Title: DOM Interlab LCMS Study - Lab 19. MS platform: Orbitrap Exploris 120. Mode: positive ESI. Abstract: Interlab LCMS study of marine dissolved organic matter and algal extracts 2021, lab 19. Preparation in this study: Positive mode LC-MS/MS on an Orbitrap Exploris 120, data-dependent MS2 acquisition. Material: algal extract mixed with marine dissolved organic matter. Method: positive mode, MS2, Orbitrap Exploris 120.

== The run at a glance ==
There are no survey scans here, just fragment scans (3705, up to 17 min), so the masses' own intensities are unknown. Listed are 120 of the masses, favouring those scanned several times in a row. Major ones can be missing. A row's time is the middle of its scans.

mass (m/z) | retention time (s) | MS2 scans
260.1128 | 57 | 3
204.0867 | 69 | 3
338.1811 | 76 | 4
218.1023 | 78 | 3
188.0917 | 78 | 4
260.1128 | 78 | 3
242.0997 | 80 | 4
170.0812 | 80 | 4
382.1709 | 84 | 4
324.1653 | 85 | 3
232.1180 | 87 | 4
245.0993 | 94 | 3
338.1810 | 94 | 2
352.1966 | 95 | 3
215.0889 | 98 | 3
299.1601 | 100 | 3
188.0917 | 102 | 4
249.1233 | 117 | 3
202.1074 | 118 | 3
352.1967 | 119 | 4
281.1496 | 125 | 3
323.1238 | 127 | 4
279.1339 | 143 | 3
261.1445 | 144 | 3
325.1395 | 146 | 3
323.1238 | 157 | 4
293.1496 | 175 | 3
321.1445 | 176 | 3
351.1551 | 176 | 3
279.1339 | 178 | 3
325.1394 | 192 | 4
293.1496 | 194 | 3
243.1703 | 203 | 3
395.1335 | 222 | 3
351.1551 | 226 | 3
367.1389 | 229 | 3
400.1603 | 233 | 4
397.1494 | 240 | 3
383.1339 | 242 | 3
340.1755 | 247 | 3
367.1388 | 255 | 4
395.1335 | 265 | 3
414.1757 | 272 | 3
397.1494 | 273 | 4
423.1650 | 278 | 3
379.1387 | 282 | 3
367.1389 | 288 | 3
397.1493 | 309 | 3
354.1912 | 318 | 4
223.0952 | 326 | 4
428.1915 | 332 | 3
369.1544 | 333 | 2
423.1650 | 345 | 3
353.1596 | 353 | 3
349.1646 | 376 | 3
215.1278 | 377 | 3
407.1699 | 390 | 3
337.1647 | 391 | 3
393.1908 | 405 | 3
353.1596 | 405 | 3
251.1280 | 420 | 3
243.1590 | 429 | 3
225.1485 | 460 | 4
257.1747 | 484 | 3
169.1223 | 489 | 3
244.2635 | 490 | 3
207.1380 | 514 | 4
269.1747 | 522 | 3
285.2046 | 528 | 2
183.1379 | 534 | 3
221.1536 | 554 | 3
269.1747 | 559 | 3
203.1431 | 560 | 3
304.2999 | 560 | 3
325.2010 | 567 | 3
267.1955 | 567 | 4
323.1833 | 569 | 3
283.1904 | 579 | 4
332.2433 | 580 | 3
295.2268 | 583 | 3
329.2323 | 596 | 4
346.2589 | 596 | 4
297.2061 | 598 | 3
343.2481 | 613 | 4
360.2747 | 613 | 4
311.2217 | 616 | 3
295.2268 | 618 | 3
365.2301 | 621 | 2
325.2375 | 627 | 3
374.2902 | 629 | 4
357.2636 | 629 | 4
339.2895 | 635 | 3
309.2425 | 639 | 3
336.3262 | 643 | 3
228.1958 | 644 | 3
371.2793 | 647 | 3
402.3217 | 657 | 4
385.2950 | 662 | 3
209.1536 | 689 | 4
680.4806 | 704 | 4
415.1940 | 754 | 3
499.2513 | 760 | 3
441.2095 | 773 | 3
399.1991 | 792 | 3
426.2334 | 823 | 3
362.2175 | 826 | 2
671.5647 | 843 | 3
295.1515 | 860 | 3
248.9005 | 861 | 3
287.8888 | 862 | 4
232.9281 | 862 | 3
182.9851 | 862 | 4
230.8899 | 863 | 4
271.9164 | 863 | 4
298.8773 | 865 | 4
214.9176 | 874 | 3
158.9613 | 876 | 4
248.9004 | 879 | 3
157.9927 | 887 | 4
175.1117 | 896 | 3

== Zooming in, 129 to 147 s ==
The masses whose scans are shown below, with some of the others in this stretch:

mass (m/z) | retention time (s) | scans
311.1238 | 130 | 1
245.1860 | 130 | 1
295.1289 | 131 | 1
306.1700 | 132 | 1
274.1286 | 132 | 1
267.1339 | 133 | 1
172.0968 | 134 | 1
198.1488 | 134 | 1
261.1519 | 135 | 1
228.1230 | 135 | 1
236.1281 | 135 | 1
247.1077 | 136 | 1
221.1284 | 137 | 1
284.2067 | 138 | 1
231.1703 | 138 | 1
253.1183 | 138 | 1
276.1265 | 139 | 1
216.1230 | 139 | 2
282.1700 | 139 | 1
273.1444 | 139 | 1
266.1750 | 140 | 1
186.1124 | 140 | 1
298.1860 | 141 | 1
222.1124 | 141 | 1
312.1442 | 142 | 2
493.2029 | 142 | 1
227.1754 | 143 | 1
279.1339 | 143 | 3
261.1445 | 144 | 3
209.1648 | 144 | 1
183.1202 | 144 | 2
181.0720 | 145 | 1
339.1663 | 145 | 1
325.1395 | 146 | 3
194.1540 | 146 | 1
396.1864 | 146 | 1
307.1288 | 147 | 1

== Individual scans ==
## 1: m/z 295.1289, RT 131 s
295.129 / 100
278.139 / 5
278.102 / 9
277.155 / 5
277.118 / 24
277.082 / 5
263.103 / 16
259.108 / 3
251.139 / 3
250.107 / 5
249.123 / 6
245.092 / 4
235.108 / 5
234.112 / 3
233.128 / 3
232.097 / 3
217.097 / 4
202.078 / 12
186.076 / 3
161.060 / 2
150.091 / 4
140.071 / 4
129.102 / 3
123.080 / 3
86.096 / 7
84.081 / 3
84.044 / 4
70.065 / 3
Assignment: Mass differences fit NH3 to 278.102, H2O to 277.118, CH4O to 263.103, CH2O2 to 249.123. Likely formula C14H18N2O5 ([M+H]+, ion C14H19N2O5+). Confidence 0.71.
Ranked candidates for C14H18N2O5 [M+H]+: 7% NC(=O)CCC(NC(Cc1ccccc1)C(=O)O)C(=O)O; 4% Aspartame, COC(=O)C(Cc1ccccc1)NC(=O)C(N)CC(=O)O; 89% not listed

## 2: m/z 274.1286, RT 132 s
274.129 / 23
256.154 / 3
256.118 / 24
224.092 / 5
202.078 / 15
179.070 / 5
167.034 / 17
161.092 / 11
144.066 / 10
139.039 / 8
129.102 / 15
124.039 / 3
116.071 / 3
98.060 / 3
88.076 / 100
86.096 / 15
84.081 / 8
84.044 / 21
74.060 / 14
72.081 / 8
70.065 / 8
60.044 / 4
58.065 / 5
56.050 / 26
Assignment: The ion is C12H20NO6+. Confidence 0.99.

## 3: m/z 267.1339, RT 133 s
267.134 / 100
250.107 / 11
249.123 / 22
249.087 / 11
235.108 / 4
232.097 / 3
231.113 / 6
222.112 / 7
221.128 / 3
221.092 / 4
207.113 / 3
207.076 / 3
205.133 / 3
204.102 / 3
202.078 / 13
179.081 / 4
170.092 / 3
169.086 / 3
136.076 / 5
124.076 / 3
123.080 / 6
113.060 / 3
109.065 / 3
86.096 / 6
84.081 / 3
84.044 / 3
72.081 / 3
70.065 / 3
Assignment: Mass differences fit NH3 to 250.107, H2O to 249.123, 2 H2O to 231.113, CH3NO to 222.112. Tentative composition C13H19N2O4+. Confidence 0.90.

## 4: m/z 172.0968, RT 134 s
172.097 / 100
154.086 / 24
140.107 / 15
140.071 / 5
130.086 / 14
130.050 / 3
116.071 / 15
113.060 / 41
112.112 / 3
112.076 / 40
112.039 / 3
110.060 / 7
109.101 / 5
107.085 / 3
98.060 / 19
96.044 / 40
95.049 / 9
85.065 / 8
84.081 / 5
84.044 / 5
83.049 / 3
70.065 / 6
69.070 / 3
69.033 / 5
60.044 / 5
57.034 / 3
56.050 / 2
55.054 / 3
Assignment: The ion is C8H14NO3+. Confidence 0.99.

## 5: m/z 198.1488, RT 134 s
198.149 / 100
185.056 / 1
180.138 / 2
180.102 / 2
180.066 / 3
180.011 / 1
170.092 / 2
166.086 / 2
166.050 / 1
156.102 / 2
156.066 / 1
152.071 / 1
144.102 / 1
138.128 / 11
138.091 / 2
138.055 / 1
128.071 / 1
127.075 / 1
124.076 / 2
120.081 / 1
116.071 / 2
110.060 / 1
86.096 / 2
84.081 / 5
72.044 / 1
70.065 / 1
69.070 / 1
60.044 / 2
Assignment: The ion is C11H20NO2+. Confidence 0.99.

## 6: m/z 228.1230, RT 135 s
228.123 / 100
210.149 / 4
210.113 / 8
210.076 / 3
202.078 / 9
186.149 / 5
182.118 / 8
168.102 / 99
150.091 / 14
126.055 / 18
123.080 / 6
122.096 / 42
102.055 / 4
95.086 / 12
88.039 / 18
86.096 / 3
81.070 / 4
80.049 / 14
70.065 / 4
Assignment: The ion is C11H18NO4+. Confidence 1.00.

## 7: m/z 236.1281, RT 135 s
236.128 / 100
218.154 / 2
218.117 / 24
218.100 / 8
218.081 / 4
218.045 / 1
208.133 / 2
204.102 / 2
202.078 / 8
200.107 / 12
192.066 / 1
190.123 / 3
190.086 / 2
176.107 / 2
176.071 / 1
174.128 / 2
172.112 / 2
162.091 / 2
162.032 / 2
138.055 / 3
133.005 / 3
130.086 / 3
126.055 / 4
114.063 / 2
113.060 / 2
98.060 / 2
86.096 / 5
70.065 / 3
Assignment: The ion is C13H18NO3+. Confidence 0.98.
Ranked candidates for C13H17NO3 [M+H]+: 7% Virosine B, O=C1C=C2CC3C(O)CC2(O1)C1CCCCN31; 4% O=C1C=C2CC(O)C3CC2(O1)C1CCCCN31; 89% not listed

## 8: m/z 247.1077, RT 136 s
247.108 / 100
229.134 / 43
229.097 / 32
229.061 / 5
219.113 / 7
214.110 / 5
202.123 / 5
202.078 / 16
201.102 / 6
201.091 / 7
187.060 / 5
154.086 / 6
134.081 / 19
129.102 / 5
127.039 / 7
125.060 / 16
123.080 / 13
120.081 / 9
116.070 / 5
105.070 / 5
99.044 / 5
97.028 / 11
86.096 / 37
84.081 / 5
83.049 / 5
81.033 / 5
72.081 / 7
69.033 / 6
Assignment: Mass differences fit H2O to 229.097, CO to 219.113, CH2O2 to 201.102. Tentative composition C13H15N2O3+. Confidence 0.80.

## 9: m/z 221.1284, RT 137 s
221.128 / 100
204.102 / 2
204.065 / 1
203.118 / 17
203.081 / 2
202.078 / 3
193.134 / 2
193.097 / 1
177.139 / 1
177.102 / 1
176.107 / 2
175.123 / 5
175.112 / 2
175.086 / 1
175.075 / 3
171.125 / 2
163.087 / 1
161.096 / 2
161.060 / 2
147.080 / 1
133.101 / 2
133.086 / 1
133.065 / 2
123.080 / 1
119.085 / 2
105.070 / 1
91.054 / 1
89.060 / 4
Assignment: The ion is C12H17N2O2+. Confidence 0.99.

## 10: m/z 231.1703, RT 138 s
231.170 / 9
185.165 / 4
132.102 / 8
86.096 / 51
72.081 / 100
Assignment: Characteristic ions: 86.096 leucine/isoleucine immonium, 72.081 valine immonium. Neutral formula C11H22N2O3 ([M+H]+); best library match ValylIsoleucine, SMILES C(=O)(O)C(NC(=O)C(N)C(C)C)C(C)CC. A positional isomer or stereoisomer could give the same spectrum.

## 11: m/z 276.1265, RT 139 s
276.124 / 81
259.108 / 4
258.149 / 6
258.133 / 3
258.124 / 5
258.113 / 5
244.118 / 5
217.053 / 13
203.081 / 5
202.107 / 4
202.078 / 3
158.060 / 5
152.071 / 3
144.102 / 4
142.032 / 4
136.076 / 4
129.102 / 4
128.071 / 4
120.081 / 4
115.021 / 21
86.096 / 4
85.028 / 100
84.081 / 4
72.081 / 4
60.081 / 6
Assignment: Fragments: 217.053 C9H13O4S+, 158.060 C10H8NO+, 115.021 C5H7OS+, 85.028 C4H5O2+, 72.081 C4H10N+, 60.081 C3H10N+. Tentative composition C12H22NO4S+. Confidence 0.88.

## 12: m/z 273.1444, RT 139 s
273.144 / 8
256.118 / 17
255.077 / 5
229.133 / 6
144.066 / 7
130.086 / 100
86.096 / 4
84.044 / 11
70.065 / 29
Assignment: Likely formula C12H20N2O5 ([M+H]+, ion C12H21N2O5+). Confidence 0.98.
Ranked candidates for C12H20N2O5 [M+H]+: 17% COC(=O)C(N)CCC(=O)N1CCCC1C(=O)OC (in silico); 83% not listed

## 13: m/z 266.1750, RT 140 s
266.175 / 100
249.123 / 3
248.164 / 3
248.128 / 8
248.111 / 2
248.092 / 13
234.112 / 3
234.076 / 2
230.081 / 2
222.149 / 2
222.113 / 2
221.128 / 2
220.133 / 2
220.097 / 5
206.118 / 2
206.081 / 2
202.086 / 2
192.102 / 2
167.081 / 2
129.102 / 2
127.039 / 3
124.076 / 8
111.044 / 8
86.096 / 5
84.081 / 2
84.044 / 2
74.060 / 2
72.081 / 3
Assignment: Mass differences fit H2O to 248.164, C2H6O to 220.133. Likely formula C15H23NO3 ([M+H]+, ion C15H24NO3+). Confidence 0.74.

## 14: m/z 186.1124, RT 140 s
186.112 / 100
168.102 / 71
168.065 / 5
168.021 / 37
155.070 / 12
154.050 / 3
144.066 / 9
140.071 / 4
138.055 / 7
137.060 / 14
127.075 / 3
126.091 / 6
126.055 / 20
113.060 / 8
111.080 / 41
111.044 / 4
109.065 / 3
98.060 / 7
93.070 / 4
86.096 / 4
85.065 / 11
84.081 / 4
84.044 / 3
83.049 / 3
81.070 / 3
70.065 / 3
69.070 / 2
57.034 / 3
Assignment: Assigned ions: 168.102 C9H14NO2+, 155.070 C8H11O3+, 137.060 C8H9O2+, 126.055 C6H8NO2+, 111.080 C7H11O+, 85.065 C5H9O+. The ion is C9H16NO3+. Possibly formed in the source. Confidence 1.00.

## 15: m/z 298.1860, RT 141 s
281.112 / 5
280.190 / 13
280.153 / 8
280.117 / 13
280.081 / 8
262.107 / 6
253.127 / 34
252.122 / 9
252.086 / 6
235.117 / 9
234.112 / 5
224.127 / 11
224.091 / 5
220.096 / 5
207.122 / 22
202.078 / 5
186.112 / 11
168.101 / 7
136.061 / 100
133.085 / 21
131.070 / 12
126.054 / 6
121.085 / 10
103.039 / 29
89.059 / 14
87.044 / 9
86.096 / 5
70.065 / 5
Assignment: The ion is C12H28NO7+. Confidence 0.96.

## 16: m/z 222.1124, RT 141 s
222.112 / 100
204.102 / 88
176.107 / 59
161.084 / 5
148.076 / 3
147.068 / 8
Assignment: Peaks explained: 204.102 C12H14NO2+, 176.107 C11H14NO+. The ion is C12H16NO3+. Confidence 1.00.

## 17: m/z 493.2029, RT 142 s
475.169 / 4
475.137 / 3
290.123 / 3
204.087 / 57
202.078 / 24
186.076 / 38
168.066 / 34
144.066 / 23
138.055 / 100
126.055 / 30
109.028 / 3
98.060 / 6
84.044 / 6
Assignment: Fragment formulas: 204.087 C8H14NO5+, 138.055 C7H8NO2+. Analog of (NAG)(anNAM)-A (CC(=O)NC1C(OC2C3COC(O3)C(NC(C)=O)C2OC(C)C(=O)NC(C)C(=O)O)OC(CO)C(O)C1O); mass difference -57.0215, -C2H3NO. Likely C20H32N2O12, observed as [M+H]+. Treat the relationship as a lead only.

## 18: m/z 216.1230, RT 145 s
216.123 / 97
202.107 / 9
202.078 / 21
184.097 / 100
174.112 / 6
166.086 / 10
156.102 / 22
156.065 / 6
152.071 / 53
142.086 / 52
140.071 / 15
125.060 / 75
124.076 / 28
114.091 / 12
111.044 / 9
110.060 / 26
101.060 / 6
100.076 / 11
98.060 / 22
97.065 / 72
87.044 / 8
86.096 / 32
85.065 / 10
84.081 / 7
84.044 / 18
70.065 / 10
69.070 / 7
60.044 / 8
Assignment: Assigned product ions: 184.097 C9H14NO3+, 152.071 C8H10NO2+, 125.060 C7H9O2+, 97.065 C6H9O+. The ion is C10H18NO4+. Confidence 1.00.

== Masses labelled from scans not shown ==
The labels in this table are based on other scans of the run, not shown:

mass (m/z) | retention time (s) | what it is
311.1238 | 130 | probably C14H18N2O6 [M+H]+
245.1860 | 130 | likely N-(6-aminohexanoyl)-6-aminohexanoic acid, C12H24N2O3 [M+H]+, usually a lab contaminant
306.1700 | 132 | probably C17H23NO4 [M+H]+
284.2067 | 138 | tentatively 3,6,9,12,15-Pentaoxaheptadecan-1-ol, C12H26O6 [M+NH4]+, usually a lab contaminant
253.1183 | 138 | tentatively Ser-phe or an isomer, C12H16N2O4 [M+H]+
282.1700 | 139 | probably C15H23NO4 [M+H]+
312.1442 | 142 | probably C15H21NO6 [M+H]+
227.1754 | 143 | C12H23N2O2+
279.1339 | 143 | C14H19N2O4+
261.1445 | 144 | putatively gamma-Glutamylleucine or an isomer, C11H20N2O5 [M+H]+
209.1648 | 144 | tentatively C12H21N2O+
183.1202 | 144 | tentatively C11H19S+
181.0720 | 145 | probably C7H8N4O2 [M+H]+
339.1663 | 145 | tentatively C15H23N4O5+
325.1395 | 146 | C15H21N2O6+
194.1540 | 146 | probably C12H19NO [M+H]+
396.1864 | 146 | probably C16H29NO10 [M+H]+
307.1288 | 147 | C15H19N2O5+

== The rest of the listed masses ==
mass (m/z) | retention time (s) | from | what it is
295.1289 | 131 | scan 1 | probably C14H18N2O5 [M+H]+
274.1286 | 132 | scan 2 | C12H20NO6+
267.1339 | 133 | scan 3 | tentatively C13H19N2O4+
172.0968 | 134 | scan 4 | C8H14NO3+
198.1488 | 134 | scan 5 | C11H20NO2+
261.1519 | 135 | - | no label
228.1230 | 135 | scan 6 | C11H18NO4+
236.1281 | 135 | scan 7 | C13H18NO3+
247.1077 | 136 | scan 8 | tentatively C13H15N2O3+
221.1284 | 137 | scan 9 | C12H17N2O2+
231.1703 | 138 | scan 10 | putatively ValylIsoleucine or an isomer, C11H22N2O3 [M+H]+
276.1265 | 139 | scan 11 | tentatively C12H22NO4S+
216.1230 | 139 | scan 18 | C10H18NO4+
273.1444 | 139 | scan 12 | probably C12H20N2O5 [M+H]+
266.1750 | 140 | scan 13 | probably C15H23NO3 [M+H]+
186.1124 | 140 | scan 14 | C9H16NO3+
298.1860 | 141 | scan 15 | C12H28NO7+
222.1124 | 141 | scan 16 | C12H16NO3+
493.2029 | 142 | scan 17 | probably C20H32N2O12 [M+H]+